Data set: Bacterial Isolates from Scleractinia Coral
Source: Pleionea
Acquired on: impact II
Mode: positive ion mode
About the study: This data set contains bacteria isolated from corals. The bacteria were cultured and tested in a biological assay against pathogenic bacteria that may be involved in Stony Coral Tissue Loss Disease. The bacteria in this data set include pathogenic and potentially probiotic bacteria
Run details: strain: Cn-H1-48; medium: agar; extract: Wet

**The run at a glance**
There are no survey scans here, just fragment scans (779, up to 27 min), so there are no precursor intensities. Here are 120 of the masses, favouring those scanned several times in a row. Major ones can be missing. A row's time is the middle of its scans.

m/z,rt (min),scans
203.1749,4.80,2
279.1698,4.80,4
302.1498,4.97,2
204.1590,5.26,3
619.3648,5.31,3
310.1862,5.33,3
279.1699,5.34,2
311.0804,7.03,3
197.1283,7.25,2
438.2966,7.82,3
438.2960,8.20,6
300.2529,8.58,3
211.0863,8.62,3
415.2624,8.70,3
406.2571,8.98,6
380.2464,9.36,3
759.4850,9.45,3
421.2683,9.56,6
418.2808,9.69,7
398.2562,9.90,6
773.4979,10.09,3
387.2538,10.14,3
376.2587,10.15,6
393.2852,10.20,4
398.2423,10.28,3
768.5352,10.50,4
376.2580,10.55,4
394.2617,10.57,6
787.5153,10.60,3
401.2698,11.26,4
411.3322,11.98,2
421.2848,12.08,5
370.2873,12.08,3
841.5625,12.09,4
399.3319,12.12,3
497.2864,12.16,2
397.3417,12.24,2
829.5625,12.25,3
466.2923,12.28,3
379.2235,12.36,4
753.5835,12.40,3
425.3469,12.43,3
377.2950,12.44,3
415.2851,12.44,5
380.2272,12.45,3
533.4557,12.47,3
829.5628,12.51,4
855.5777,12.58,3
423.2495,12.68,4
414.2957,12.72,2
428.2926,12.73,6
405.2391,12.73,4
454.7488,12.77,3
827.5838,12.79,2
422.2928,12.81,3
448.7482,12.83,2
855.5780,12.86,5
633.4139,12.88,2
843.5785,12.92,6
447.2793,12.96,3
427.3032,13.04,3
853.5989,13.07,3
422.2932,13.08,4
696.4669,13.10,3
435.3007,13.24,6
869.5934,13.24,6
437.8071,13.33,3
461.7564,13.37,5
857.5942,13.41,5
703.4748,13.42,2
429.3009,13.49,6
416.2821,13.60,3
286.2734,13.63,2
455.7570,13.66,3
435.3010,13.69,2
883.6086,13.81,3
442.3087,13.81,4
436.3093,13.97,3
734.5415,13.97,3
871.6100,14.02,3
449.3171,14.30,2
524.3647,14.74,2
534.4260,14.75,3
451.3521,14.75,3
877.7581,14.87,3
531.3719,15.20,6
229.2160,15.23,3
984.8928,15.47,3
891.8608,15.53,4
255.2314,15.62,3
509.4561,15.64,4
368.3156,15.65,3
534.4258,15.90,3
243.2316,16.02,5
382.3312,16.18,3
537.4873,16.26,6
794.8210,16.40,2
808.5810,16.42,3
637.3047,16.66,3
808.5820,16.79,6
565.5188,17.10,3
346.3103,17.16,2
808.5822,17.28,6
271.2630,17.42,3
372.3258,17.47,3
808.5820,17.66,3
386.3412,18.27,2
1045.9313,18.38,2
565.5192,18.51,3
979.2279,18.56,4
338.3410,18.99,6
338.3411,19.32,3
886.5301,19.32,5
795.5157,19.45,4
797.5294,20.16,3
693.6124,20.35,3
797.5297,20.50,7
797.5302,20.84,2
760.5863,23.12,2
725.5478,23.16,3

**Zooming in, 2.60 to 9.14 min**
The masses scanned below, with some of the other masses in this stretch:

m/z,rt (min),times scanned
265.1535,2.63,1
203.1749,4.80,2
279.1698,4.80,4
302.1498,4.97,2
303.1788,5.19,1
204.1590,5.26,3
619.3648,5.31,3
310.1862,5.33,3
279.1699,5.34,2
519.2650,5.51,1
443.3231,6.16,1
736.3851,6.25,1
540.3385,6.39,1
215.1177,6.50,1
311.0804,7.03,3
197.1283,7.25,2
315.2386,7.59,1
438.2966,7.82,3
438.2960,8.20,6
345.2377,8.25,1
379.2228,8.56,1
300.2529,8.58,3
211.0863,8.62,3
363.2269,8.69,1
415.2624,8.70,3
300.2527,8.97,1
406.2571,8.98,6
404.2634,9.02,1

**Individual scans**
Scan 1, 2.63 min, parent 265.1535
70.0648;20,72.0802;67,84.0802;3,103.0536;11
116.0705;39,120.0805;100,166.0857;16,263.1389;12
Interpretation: Ion C14H21N2O3+, likely [M+H]+ of C14H20N2O3; structure open. Likely class: Carboxylic acids and derivatives.
Chance of each structure for C14H20N2O3 [M+H]+:
Valylphenylalanine, CC(C)C(N)C(=O)NC(Cc1ccccc1)C(=O)O, p=10%
not listed, p=90%

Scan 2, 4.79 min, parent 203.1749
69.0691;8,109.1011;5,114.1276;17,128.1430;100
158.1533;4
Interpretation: Mass differences fit C2H5NO2 to 128.1430. Assigned ions: 128.1430 C8H18N+, 114.1276 C7H16N+, 69.0691 C5H9+. Ion C10H23N2O2+, likely [M+H]+ of C10H22N2O2; structure open. Likely class: Carboxylic acids and derivatives.
Chance of each structure for C10H22N2O2 [M+H]+:
3-amino-2-hydroxydecanamide, CCCCCCCC(N)C(O)C(N)=O, p=19%
not listed, p=81%

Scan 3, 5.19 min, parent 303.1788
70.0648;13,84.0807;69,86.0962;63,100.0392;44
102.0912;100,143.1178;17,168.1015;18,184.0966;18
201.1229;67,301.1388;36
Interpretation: Small ions: 100.0392 C4H6NO2+, 86.0962 C5H12N+, 84.0807 C5H10N+, 70.0648 C4H8N+.

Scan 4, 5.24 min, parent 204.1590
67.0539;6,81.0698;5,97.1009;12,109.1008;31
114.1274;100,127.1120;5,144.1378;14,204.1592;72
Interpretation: Ion C10H22NO3+, likely [M+H]+ of C10H21NO3; structure open. Likely class: Carboxylic acids and derivatives.
Chance of each structure for C10H21NO3 [M+H]+:
CCCCCCC(N)C(O)C(=O)OC (in silico), p=11%
not listed, p=89%

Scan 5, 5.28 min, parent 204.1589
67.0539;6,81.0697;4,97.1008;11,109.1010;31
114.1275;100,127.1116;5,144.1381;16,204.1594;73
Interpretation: Fragments: 144.1381 C8H18NO+, 114.1275 C7H16N+, 109.1010 C8H13+, 97.1008 C7H13+. Ion C10H22NO3+, likely [M+H]+ of C10H21NO3; structure open. Likely class: Carboxylic acids and derivatives.
Chance of each structure for C10H21NO3 [M+H]+:
CCCCCCC(N)C(O)C(=O)OC (in silico), p=11%
not listed, p=89%

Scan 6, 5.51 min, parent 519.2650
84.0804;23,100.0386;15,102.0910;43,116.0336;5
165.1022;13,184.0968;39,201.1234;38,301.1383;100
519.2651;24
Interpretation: Small ions: 100.0386 C4H6NO2+, 84.0804 C5H10N+.

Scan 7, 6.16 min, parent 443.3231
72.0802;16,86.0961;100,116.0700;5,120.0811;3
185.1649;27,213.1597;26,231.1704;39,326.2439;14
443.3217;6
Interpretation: Ion C22H43N4O5+, likely [M+H]+ of C22H42N4O5; structure open. Likely class: Polypeptides.
Chance of each structure for C22H42N4O5 [M+H]+:
CC(C)CC(NC(=O)C(NC(=O)C(CC(C)C)NC(=O)C(N)C(C)C)C(C)C)C(=O)O, p=11%
not listed, p=89%

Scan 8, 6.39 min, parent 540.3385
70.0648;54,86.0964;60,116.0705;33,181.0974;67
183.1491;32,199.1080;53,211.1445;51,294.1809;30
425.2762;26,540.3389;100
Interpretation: Best ion formula, uncertain: C26H46N5O7+.
Chance of each structure for C26H45N5O7 [M+H]+:
CCC(C)C(NC(=O)C(NC(=O)C1CCCN1C(=O)C(N)CC(C)C)C(C)O)C(=O)N1CCCC1C(=O)O (in silico), p=11%
CCC(C)C(N)C(=O)N1CCCC1C(=O)N1CCCC1C(=O)NC(CC(C)C)C(=O)NC(C(=O)O)C(C)O, p=7%
CCC(C)C(NC(=O)C(CC(C)C)NC(=O)C1CCCN1)C(=O)NC(C(=O)N1CCCC1C(=O)O)C(C)O (in silico), p=4%
not listed, p=78%

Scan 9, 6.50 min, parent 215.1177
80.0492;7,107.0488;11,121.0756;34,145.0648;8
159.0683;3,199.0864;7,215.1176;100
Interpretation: Fragments: 145.0648 C10H9O+, 121.0756 C7H9N2+, 107.0488 C7H7O+. Ion C13H15N2O+, likely [M+H]+ of C13H14N2O; structure open.

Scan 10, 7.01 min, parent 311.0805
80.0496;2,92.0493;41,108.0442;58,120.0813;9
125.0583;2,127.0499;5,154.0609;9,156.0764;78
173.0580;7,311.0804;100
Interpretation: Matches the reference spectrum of Sulfadimethoxine. Formula C12H14N4O4S, ion [M+H]+, structure COc1cc(NS(=O)(=O)c2ccc(N)cc2)nc(OC)n1. Compound class: Benzene and substituted derivatives.

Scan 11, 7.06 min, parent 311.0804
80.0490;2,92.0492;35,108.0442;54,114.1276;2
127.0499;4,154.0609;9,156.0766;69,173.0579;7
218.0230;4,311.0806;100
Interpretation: Assigned product ions: 156.0766 C6H10N3O2+, 154.0609 C6H8N3O2+, 108.0442 C6H6NO+, 92.0492 C6H6N+. Sulfadimethoxine, C12H14N4O4S, [M+H]+, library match (level 2). SMILES COc1cc(NS(=O)(=O)c2ccc(N)cc2)nc(OC)n1. (Benzenoids / Benzene and substituted derivatives)

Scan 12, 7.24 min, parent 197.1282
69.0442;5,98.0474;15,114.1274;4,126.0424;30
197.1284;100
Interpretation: Ion C10H17N2O2+, likely [M+H]+ of C10H16N2O2; structure open.

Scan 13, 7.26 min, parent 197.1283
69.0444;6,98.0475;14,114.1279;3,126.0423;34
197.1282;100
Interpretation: Ion C10H17N2O2+, likely [M+H]+ of C10H16N2O2; structure open.

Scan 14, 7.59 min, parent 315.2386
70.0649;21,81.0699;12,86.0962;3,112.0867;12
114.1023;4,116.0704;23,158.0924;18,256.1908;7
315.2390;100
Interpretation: Ion C15H31N4O3+, likely [M+H]+ of C15H30N4O3; structure open. Likely class: Carboxylic acids and derivatives.
Chance of each structure for C15H30N4O3 [M+H]+:
5-(diaminomethylideneamino)-2-(nonanoylamino)pentanoic acid, CCCCCCCCC(=O)NC(CCCNC(=N)N)C(=O)O (in silico), p=10%
CC(C)CCCCCC(=O)NC(CCCNC(=N)N)C(=O)O (in silico), p=6%
not listed, p=84%

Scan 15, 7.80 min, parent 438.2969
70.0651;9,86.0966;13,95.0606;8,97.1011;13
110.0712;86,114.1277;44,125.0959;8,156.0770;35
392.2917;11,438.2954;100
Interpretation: Ion C23H40N3O5+, likely [M+H]+ of C23H39N3O5; structure open. Likely class: Carboxylic acids and derivatives.
Chance of each structure for C23H39N3O5 [M+H]+:
O=C(O)CCCCCCCCCCCCCCCC(=O)NC(Cc1cnc[nH]1)C(=O)O (in silico), p=12%
CCCCCCCCOC(=O)CCCCCCCC(=O)NC(Cc1cnc[nH]1)C(=O)O (in silico), p=4%
not listed, p=84%

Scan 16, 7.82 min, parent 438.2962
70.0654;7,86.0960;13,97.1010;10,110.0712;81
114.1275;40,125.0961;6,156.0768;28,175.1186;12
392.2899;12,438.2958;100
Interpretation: Peaks explained: 156.0768 C6H10N3O2+, 114.1275 C7H16N+, 110.0712 C5H8N3+, 86.0960 C5H12N+. Ion C23H40N3O5+, likely [M+H]+ of C23H39N3O5; structure open. Likely class: Carboxylic acids and derivatives.
Chance of each structure for C23H39N3O5 [M+H]+:
O=C(O)CCCCCCCCCCCCCCCC(=O)NC(Cc1cnc[nH]1)C(=O)O (in silico), p=12%
CCCCCCCCOC(=O)CCCCCCCC(=O)NC(Cc1cnc[nH]1)C(=O)O (in silico), p=4%
not listed, p=84%

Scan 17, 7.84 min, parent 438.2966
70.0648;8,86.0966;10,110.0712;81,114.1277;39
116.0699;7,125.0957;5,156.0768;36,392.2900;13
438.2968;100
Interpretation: Ion C23H40N3O5+, likely [M+H]+ of C23H39N3O5; structure open. Likely class: Carboxylic acids and derivatives.
Chance of each structure for C23H39N3O5 [M+H]+:
O=C(O)CCCCCCCCCCCCCCCC(=O)NC(Cc1cnc[nH]1)C(=O)O (in silico), p=12%
CCCCCCCCOC(=O)CCCCCCCC(=O)NC(Cc1cnc[nH]1)C(=O)O (in silico), p=4%
not listed, p=84%

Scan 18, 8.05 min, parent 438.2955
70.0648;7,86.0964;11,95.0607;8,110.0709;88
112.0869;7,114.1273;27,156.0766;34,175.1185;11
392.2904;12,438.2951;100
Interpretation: Fragment formulas: 156.0766 C6H10N3O2+, 114.1273 C7H16N+, 110.0709 C5H8N3+. Ion C23H40N3O5+, likely [M+H]+ of C23H39N3O5; structure open. Likely class: Carboxylic acids and derivatives.
Chance of each structure for C23H39N3O5 [M+H]+:
O=C(O)CCCCCCCCCCCCCCCC(=O)NC(Cc1cnc[nH]1)C(=O)O (in silico), p=12%
CCCCCCCCOC(=O)CCCCCCCC(=O)NC(Cc1cnc[nH]1)C(=O)O (in silico), p=4%
not listed, p=84%

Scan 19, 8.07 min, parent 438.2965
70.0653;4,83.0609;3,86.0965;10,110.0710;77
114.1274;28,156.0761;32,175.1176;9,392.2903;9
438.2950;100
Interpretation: Ion C23H40N3O5+, likely [M+H]+ of C23H39N3O5; structure open. Likely class: Carboxylic acids and derivatives.
Chance of each structure for C23H39N3O5 [M+H]+:
O=C(O)CCCCCCCCCCCCCCCC(=O)NC(Cc1cnc[nH]1)C(=O)O (in silico), p=12%
CCCCCCCCOC(=O)CCCCCCCC(=O)NC(Cc1cnc[nH]1)C(=O)O (in silico), p=4%
not listed, p=84%

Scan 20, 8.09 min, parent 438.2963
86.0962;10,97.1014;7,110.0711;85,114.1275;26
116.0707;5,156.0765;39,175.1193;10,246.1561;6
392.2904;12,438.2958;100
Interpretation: Ion C23H40N3O5+, likely [M+H]+ of C23H39N3O5; structure open. Likely class: Carboxylic acids and derivatives.
Chance of each structure for C23H39N3O5 [M+H]+:
O=C(O)CCCCCCCCCCCCCCCC(=O)NC(Cc1cnc[nH]1)C(=O)O (in silico), p=12%
CCCCCCCCOC(=O)CCCCCCCC(=O)NC(Cc1cnc[nH]1)C(=O)O (in silico), p=4%
not listed, p=84%

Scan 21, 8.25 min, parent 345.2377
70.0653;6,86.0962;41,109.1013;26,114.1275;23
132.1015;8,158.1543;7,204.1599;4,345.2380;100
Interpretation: Small ions: 158.1543 C9H20NO+, 114.1275 C7H16N+, 109.1013 C8H13+, 86.0962 C5H12N+, 70.0653 C4H8N+. Candidate ion formulas, none certain: C17H33N2O5+, score 0.70. The first would be C17H32N2O5 as [M+H]+.

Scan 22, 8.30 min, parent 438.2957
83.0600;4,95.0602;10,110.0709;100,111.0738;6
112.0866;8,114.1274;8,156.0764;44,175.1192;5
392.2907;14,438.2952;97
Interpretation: Ion C23H40N3O5+, likely [M+H]+ of C23H39N3O5; structure open. Likely class: Carboxylic acids and derivatives.
Chance of each structure for C23H39N3O5 [M+H]+:
O=C(O)CCCCCCCCCCCCCCCC(=O)NC(Cc1cnc[nH]1)C(=O)O (in silico), p=12%
CCCCCCCCOC(=O)CCCCCCCC(=O)NC(Cc1cnc[nH]1)C(=O)O (in silico), p=4%
not listed, p=84%

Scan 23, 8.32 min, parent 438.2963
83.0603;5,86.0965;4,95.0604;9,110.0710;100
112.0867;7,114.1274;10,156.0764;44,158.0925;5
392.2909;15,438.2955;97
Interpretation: Ion C23H40N3O5+, likely [M+H]+ of C23H39N3O5; structure open. Likely class: Carboxylic acids and derivatives.
Chance of each structure for C23H39N3O5 [M+H]+:
O=C(O)CCCCCCCCCCCCCCCC(=O)NC(Cc1cnc[nH]1)C(=O)O (in silico), p=12%
CCCCCCCCOC(=O)CCCCCCCC(=O)NC(Cc1cnc[nH]1)C(=O)O (in silico), p=4%
not listed, p=84%

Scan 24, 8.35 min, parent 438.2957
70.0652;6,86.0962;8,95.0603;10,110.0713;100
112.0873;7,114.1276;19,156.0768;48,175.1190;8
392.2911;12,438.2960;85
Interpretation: Assigned product ions: 156.0768 C6H10N3O2+, 110.0713 C5H8N3+. Ion C23H40N3O5+, likely [M+H]+ of C23H39N3O5; structure open. Likely class: Carboxylic acids and derivatives.
Chance of each structure for C23H39N3O5 [M+H]+:
O=C(O)CCCCCCCCCCCCCCCC(=O)NC(Cc1cnc[nH]1)C(=O)O (in silico), p=12%
CCCCCCCCOC(=O)CCCCCCCC(=O)NC(Cc1cnc[nH]1)C(=O)O (in silico), p=4%
not listed, p=84%

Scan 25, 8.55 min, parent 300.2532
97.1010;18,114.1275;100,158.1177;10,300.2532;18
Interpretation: The ion is C17H34NO3+.

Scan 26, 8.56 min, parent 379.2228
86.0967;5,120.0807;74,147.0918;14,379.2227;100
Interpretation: Assigned product ions: 147.0918 C9H11N2+, 120.0807 C8H10N+. Best ion formula, uncertain: C20H31N2O5+.
Chance of each structure for C20H30N2O5 [M+H]+:
CC(C)CC(NC(=O)C(Cc1ccccc1)NC(=O)OC(C)(C)C)C(=O)O, p=33%
not listed, p=67%

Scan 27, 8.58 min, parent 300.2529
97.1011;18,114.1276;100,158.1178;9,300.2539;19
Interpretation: Assigned ions: 158.1178 C8H16NO2+, 114.1276 C7H16N+, 97.1011 C7H13+. The ion is C17H34NO3+.

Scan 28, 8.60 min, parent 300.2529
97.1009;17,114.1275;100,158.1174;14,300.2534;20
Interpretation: The ion is C17H34NO3+.

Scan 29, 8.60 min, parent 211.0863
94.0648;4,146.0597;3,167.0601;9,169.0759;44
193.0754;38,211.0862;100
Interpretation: Mass differences fit H2O to 193.0754, C2H2O to 169.0759. Tentatively 1-acetyl beta carboline, CC(=O)c1nccc2c1[nH]c1ccccc12 (C13H10N2O, [M+H]+).
Chance of each structure for C13H10N2O [M+H]+:
1-acetyl beta carboline, CC(=O)c1nccc2c1[nH]c1ccccc12, p=57%
1-(9H-pyrido[3,4-b]indol-3-yl)ethanone, CC(=O)c1cc2c(cn1)[nH]c1ccccc12, p=4%
not listed, p=39%

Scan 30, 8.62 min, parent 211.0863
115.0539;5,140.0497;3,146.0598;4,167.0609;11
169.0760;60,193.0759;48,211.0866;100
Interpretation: C13H10N2O, seen as [M+H]+; assigned to 1-acetyl beta carboline, CC(=O)c1nccc2c1[nH]c1ccccc12. Likely class: Harmala alkaloids.
Chance of each structure for C13H10N2O [M+H]+:
1-acetyl beta carboline, CC(=O)c1nccc2c1[nH]c1ccccc12, p=92%
not listed, p=8%

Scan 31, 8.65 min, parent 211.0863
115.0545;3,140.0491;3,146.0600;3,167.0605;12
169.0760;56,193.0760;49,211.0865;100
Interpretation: Assigned ions: 193.0760 C13H9N2+, 169.0760 C11H9N2+. C13H10N2O, seen as [M+H]+; assigned to 1-acetyl beta carboline, CC(=O)c1nccc2c1[nH]c1ccccc12. Likely class: Harmala alkaloids.
Chance of each structure for C13H10N2O [M+H]+:
1-acetyl beta carboline, CC(=O)c1nccc2c1[nH]c1ccccc12, p=92%
not listed, p=8%

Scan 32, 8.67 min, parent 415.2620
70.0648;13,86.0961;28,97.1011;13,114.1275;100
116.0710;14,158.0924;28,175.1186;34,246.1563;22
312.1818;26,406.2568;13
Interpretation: Small ions: 116.0710 C5H10NO2+, 114.1275 C7H16N+, 97.1011 C7H13+, 86.0961 C5H12N+, 70.0648 C4H8N+.

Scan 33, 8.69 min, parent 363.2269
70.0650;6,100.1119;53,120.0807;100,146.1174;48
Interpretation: Ion C20H31N2O4+, likely [M+H]+ of C20H30N2O4; structure open.

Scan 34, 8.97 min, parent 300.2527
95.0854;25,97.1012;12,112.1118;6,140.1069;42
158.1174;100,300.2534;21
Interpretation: Ion C17H34NO3+, likely [M+H]+ of C17H33NO3; structure open.

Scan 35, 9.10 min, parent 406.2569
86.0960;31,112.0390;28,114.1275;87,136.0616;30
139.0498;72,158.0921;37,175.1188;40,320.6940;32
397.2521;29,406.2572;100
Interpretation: Small ions: 139.0498 C6H7N2O2+, 114.1275 C7H16N+, 112.0390 C5H6NO2+, 86.0960 C5H12N+.

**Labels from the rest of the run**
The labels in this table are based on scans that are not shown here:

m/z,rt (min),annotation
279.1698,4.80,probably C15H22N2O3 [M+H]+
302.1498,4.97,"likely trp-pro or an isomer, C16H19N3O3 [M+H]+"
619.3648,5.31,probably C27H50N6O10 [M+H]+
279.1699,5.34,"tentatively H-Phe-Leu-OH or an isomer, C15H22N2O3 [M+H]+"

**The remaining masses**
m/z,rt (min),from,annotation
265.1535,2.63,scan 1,probably C14H20N2O3 [M+H]+
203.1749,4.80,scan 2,probably C10H22N2O2 [M+H]+
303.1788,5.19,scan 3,not assigned
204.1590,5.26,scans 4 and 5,probably C10H21NO3 [M+H]+
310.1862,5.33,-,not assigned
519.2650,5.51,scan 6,not assigned
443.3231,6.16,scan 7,probably C22H42N4O5 [M+H]+
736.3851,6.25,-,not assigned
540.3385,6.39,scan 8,tentatively C26H46N5O7+
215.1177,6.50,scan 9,probably C13H14N2O [M+H]+
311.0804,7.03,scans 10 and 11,"putatively Sulfadimethoxine, C12H14N4O4S [M+H]+, often an added standard"
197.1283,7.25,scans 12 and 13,probably C10H16N2O2 [M+H]+
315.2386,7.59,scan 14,probably C15H30N4O3 [M+H]+
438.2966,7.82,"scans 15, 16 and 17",probably C23H39N3O5 [M+H]+
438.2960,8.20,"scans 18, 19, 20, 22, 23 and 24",probably C23H39N3O5 [M+H]+
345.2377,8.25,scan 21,not assigned
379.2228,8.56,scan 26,tentatively C20H31N2O5+
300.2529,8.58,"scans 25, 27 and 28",C17H34NO3+
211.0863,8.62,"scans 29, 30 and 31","1-acetyl beta carboline, C13H10N2O [M+H]+"
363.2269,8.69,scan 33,probably C20H30N2O4 [M+H]+
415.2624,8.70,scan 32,not assigned
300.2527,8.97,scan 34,probably C17H33NO3 [M+H]+
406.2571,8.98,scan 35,not assigned
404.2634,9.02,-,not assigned